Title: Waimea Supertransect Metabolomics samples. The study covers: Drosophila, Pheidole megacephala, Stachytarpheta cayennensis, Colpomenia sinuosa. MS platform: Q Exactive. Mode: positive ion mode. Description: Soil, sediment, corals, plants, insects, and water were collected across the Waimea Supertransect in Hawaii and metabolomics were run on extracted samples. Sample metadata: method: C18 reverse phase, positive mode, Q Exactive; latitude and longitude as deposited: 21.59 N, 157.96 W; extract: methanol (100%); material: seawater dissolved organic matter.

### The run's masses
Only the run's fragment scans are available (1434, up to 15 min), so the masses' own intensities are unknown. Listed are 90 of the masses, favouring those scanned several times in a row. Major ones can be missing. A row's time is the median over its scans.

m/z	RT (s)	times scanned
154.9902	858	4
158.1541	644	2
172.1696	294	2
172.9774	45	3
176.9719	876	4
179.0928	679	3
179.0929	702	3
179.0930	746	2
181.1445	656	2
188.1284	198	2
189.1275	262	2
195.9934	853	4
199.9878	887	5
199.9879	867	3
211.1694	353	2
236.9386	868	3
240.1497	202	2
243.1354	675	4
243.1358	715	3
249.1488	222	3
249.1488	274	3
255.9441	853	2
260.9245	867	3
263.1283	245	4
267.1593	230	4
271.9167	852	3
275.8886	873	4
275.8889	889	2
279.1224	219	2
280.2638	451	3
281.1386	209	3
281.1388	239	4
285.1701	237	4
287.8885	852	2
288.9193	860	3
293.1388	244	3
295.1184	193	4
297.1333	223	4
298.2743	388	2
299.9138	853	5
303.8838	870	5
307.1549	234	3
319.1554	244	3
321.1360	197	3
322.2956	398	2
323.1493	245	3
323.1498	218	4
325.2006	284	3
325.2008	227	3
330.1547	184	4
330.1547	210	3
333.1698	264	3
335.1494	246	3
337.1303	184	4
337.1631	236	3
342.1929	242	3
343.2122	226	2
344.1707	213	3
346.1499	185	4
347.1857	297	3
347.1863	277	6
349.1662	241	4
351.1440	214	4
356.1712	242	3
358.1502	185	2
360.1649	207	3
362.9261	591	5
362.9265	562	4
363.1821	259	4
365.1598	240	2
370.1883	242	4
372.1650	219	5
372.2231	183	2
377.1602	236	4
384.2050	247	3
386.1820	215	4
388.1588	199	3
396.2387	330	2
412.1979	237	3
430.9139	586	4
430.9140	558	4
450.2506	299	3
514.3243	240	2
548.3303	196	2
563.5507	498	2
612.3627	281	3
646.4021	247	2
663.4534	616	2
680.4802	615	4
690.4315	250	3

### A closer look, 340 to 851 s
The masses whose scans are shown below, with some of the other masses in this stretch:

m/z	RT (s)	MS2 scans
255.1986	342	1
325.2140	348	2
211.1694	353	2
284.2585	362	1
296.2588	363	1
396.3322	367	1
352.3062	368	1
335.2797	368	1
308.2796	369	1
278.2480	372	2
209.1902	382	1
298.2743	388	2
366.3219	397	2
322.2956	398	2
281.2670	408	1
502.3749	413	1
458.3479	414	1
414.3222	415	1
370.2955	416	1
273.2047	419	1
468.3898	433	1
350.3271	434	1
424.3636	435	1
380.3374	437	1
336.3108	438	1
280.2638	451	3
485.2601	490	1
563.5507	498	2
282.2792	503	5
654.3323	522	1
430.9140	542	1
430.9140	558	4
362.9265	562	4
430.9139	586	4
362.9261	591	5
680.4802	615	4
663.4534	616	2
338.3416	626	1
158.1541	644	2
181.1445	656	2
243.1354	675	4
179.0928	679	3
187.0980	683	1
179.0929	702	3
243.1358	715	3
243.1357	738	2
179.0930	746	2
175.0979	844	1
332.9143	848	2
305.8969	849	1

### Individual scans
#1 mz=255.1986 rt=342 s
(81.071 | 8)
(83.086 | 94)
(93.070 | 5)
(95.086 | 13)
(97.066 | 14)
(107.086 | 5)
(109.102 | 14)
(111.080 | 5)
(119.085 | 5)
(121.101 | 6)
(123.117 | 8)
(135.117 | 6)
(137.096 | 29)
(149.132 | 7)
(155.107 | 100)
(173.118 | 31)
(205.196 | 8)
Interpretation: No confident match or formula.

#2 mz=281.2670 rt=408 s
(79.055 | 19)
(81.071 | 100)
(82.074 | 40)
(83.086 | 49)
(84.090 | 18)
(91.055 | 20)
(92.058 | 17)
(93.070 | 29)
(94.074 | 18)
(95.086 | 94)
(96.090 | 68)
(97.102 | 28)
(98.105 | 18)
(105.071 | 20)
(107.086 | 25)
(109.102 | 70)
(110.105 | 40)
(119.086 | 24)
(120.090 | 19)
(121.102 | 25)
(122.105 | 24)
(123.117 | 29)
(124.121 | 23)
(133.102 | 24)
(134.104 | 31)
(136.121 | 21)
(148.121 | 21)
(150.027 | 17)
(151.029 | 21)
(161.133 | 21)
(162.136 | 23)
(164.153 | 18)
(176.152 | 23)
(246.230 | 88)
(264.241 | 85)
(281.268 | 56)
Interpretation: The ion is C18H34NO+. What was isolated is the M+1 isotope of that ion.

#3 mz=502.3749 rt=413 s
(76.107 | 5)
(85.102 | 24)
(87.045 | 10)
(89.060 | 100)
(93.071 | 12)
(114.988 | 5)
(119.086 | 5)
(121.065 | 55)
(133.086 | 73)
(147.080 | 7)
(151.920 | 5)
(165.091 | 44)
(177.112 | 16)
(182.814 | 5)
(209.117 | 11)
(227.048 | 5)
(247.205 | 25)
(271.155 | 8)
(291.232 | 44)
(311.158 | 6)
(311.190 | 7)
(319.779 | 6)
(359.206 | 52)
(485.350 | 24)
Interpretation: C27H52NO7+; most likely C27H48O7 as [M+NH4]+. No structure assigned. Likely class: Benzene and substituted derivatives.
Ranked candidates for C27H48O7 [M+NH4]+: CCCCCCC(C)(C)c1ccc(OCCOCCOCCOCCOCCOCCO)cc1 (0.21); CCCCCCCCCc1ccc(OCCOCCOCCOCCOCCOCCO)cc1 (0.14); other (0.65)
Fragment ions: 85.102 C6H13+; 87.045 C4H7O2+; 93.071 C7H9+; 119.086 C9H11+; 121.065 C8H9O+; 147.080 C10H11O+; 165.091 C10H13O2+; 209.117 C12H17O3+; 247.205 C17H27O+; 271.155 C14H23O5+; 359.206 C18H31O7+; 485.350 C27H49O7+ loss of NH3

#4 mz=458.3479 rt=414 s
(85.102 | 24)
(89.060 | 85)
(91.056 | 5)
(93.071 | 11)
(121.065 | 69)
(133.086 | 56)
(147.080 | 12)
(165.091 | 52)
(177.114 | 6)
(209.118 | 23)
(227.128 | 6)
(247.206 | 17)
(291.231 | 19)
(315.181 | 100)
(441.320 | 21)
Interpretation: C25H48NO6+; most likely C25H44O6 as [M+NH4]+. No structure assigned. Likely class: Benzene and substituted derivatives.
Ranked candidates for C25H44O6 [M+NH4]+: CCCCCCC(C)(C)c1ccc(OCCOCCOCCOCCOCCO)cc1 (0.28); CCCCCCCCCc1ccc(OCCOCCOCCOCCOCCO)cc1 (0.14); other (0.58)
Fragment ions: 85.102 C6H13+; 91.056 C7H7+; 93.071 C7H9+; 121.065 C8H9O+; 147.080 C10H11O+; 165.091 C10H13O2+; 209.118 C12H17O3+; 227.128 C12H19O4+; 247.206 C17H27O+; 315.181 C16H27O6+

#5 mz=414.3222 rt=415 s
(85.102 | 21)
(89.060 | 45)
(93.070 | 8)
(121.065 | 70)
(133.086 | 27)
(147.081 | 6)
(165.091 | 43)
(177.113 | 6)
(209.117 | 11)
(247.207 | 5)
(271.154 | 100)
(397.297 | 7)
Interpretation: C23H44NO5+; most likely C23H40O5 as [M+NH4]+. No structure assigned.
Fragment ions: 85.102 C6H13+; 93.070 C7H9+; 121.065 C8H9O+; 147.081 C10H11O+; 165.091 C10H13O2+; 209.117 C12H17O3+; 271.154 C14H23O5+; 397.297 C23H41O5+ loss of NH3

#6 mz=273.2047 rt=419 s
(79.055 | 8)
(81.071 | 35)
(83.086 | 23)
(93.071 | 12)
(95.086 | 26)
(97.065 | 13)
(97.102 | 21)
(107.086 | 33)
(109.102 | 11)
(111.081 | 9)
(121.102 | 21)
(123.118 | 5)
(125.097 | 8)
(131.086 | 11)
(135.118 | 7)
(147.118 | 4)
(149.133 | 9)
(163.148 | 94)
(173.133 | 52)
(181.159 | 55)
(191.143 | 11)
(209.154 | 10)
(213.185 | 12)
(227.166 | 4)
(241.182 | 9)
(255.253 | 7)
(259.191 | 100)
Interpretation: C15H29O4+; most likely C15H28O4 as [M+H]+. No structure assigned. Likely class: Fatty Acyls.
Ranked candidates for C15H28O4 [M+H]+: Dimethyl brassylate, COC(=O)CCCCCCCCCCCC(=O)OC (0.15); other (0.85)
Fragment ions: 79.055 C6H7+; 81.071 C6H9+; 83.086 C6H11+; 93.071 C7H9+; 95.086 C7H11+; 97.065 C6H9O+; 97.102 C7H13+; 107.086 C8H11+; 109.102 C8H13+; 111.081 C7H11O+; 121.102 C9H13+; 123.118 C9H15+; 125.097 C8H13O+; 131.086 C10H11+; 135.118 C10H15+; 147.118 C11H15+; 149.133 C11H17+; 163.148 C12H19+; 173.133 C13H17+; 181.159 C12H21O+ loss of C3H8O3; 209.154 C13H21O2+; 213.185 C13H25O2+ loss of C2H4O2; 227.166 C13H23O3+ loss of C2H6O; 241.182 C14H25O3+ loss of CH4O; 259.191 C14H27O4+ loss of CH2

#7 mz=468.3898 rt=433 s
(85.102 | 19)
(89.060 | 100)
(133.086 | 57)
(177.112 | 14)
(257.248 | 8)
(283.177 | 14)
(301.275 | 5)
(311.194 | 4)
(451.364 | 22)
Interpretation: C24H54NO7+; most likely C24H50O7 as [M+NH4]+. No structure assigned. Likely class: Organooxygen compounds.
Ranked candidates for C24H50O7 [M+NH4]+: Hexaethylene glycol monododecyl ether, CCCCCCCCCCCCOCCOCCOCCOCCOCCOCCO (0.38); CCCCCCCCCCC(C)OCCOCCOCCOCCOCCOCCO (in silico) (0.05); other (0.57)
Fragment ions: 85.102 C6H13+; 257.248 C16H33O2+; 283.177 C12H27O7+; 451.364 C24H51O7+ loss of NH3

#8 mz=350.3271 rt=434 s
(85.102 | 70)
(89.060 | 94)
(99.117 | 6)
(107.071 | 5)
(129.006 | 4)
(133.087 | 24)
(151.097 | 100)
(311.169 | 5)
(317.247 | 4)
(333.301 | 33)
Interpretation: Tentatively 2-[2-(2-tridecoxyethoxy)ethoxy]ethanol, CCCCCCCCCCCCCOCCOCCOCCO or a related isomer (C19H40O4, [M+NH4]+). Likely class: Organooxygen compounds.
Fragment ions: 85.102 C6H13+; 99.117 C7H15+; 107.071 C4H11O3+; 151.097 C6H15O4+; 333.301 C19H41O4+ loss of NH3

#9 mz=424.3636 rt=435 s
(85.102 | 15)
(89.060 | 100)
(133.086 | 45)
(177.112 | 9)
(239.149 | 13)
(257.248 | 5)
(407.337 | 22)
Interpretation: [M+NH4]+ of C22H46O6; probably Laureth-5, CCCCCCCCCCCCOCCOCCOCCOCCOCCO or a near isomer. Likely class: Organooxygen compounds.
Fragment ions: 85.102 C6H13+; 239.149 C10H23O6+; 407.337 C22H47O6+ loss of NH3

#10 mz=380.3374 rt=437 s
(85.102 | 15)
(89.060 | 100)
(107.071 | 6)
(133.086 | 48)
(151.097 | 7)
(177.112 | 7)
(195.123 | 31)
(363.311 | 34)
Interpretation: [M+NH4]+ of C20H42O5; probably 3,6,9,12-Tetraoxatetracosan-1-ol, CCCCCCCCCCCCOCCOCCOCCOCCO or a near isomer.
Fragment ions: 85.102 C6H13+; 107.071 C4H11O3+; 151.097 C6H15O4+; 195.123 C8H19O5+; 363.311 C20H43O5+ loss of NH3

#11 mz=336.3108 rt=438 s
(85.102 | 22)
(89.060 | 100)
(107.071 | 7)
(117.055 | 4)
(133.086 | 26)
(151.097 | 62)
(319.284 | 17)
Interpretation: [M+NH4]+ of C18H38O4; probably Triethylene Glycol Monododecyl Ether, CCCCCCCCCCCCOCCOCCOCCO or a near isomer.
Fragment ions: 85.102 C6H13+; 107.071 C4H11O3+; 117.055 C5H9O3+; 151.097 C6H15O4+; 319.284 C18H39O4+ loss of NH3

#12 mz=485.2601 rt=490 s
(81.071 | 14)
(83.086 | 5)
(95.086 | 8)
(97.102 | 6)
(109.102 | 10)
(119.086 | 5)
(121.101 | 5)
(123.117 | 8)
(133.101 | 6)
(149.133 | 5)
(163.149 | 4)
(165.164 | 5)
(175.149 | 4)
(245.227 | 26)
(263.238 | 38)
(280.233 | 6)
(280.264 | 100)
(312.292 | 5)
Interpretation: Low-mass fragments fit 165.164 C12H21+, 149.133 C11H17+, 133.101 C10H13+, 123.117 C9H15+, 109.102 C8H13+, 97.102 C7H13+, 95.086 C7H11+, 83.086 C6H11+, 81.071 C6H9+.

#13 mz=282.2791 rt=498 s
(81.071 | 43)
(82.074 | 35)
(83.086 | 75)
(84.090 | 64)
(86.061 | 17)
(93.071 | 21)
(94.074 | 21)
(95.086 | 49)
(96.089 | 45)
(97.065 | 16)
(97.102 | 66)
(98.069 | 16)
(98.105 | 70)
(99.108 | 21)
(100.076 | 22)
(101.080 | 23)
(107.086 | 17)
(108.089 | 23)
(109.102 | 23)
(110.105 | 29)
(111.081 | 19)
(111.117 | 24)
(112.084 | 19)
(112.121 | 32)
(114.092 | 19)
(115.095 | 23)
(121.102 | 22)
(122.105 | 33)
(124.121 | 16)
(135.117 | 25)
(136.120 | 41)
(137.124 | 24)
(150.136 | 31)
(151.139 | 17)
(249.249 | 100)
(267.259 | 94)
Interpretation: The ion is C18H36NO+. Some main peaks are unassigned, so the spectrum may be mixed.

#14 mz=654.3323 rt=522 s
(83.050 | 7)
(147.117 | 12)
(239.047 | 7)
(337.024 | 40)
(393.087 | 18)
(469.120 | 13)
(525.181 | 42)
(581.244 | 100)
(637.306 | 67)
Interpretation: [M+NH4]+ of C33H50O8P2; best candidate, uncertain: CC(C)(C)c1ccc(OP2(=O)OCC3(CO2)COP(=O)(Oc2ccc(C(C)(C)C)cc2C(C)(C)C)OC3)c(C(C)(C)C)c1.
Ranked candidates for C33H50O8P2 [M+NH4]+: CC(C)(C)c1ccc(OP2(=O)OCC3(CO2)COP(=O)(Oc2ccc(C(C)(C)C)cc2C(C)(C)C)OC3)c(C(C)(C)C)c1 (0.66); other (0.34)
Fragment ions: 83.050 C5H7O+; 147.117 C11H15+; 239.047 C11H12O4P+; 337.024 C11H15O8P2+; 393.087 C15H23O8P2+; 469.120 C21H27O8P2+; 525.181 C25H35O8P2+; 581.244 C29H43O8P2+ loss of C4H11N; 637.306 C33H51O8P2+ loss of NH3

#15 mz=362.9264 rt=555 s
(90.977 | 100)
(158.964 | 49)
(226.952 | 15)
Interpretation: Likely salt cluster ion.

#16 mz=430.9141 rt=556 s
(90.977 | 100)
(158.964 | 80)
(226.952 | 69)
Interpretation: Likely salt cluster ion.

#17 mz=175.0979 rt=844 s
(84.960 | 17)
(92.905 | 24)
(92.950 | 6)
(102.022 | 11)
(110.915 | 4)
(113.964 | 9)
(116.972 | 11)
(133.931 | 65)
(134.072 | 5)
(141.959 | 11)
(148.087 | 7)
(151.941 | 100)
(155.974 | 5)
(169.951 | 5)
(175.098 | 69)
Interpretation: Tentative composition C9H11N4+. May be an in-source fragment. Some main peaks are unassigned, so the spectrum may be mixed.

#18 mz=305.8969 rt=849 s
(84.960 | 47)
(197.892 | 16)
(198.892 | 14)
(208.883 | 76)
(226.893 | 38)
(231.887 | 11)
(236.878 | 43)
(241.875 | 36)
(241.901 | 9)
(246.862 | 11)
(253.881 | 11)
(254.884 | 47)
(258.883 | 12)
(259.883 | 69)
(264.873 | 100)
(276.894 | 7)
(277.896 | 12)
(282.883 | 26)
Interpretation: Likely inorganic or metal-containing ion.

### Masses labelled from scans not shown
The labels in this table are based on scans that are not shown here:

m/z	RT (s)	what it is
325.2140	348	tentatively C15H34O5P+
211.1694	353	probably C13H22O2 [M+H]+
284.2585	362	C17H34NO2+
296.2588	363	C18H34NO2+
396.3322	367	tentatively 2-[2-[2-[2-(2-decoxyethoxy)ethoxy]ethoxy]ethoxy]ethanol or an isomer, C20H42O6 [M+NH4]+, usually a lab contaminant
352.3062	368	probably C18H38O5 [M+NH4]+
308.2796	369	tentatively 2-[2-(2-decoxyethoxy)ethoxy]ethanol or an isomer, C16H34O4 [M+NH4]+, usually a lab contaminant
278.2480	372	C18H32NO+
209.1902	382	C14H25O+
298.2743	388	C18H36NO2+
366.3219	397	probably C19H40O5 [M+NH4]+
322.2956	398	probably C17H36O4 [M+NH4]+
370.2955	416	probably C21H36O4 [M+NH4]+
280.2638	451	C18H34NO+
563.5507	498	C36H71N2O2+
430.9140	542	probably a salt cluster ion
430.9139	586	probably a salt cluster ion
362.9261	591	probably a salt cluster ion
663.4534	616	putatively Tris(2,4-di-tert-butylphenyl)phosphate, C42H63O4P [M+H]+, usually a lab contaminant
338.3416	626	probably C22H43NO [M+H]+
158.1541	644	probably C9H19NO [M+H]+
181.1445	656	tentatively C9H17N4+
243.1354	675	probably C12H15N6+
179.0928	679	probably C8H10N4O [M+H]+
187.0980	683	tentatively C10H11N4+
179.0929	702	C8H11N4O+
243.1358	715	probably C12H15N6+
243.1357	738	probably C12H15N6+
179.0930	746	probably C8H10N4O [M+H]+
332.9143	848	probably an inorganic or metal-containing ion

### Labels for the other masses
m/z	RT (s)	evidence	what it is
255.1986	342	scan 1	unknown
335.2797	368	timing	probably [M+H]+ of the molecule that gives 352.3062 (C18H38O5)
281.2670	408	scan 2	perhaps an isotope peak of C18H34NO+
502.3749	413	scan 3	probably C27H48O7 [M+NH4]+
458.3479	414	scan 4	probably C25H44O6 [M+NH4]+
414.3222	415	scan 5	probably C23H40O5 [M+NH4]+
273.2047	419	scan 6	probably C15H28O4 [M+H]+
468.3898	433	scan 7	probably C24H50O7 [M+NH4]+
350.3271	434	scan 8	tentatively 2-[2-(2-tridecoxyethoxy)ethoxy]ethanol or an isomer, C19H40O4 [M+NH4]+, usually a lab contaminant
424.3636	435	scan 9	likely Laureth-5 or an isomer, C22H46O6 [M+NH4]+, usually a lab contaminant
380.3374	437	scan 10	likely 3,6,9,12-Tetraoxatetracosan-1-ol or an isomer, C20H42O5 [M+NH4]+, usually a lab contaminant
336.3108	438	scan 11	likely Triethylene Glycol Monododecyl Ether or an isomer, C18H38O4 [M+NH4]+, usually a lab contaminant
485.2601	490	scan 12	unknown
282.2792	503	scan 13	probably C18H36NO+ (the spectrum may be mixed)
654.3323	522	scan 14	tentatively CC(C)(C)c1ccc(OP2(=O)OCC3(CO2)COP(=O)(Oc2ccc(C(C)(C)C)cc2C(C)(C)C)OC3)c(C(C)(C)C)c1, C33H50O8P2 [M+NH4]+, usually a lab contaminant
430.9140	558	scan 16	probably a salt cluster ion
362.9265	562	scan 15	probably a salt cluster ion
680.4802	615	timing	probably [M+NH4]+ of the molecule that gives 663.4534 (putatively Tris(2,4-di-tert-butylphenyl)phosphate), usually a lab contaminant
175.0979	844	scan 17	tentatively C9H11N4+ (the spectrum may be mixed)
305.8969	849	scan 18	probably an inorganic or metal-containing ion

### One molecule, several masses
- At 368 s, 2 masses probably come from one molecule, C18H38O5: 352.3062 [M+NH4]+ and 335.2797 [M+H]+.
- At 616 s, 2 masses probably come from one molecule, putatively Tris(2,4-di-tert-butylphenyl)phosphate (C42H63O4P), usually a lab contaminant: 663.4534 [M+H]+ and 680.4802 [M+NH4]+.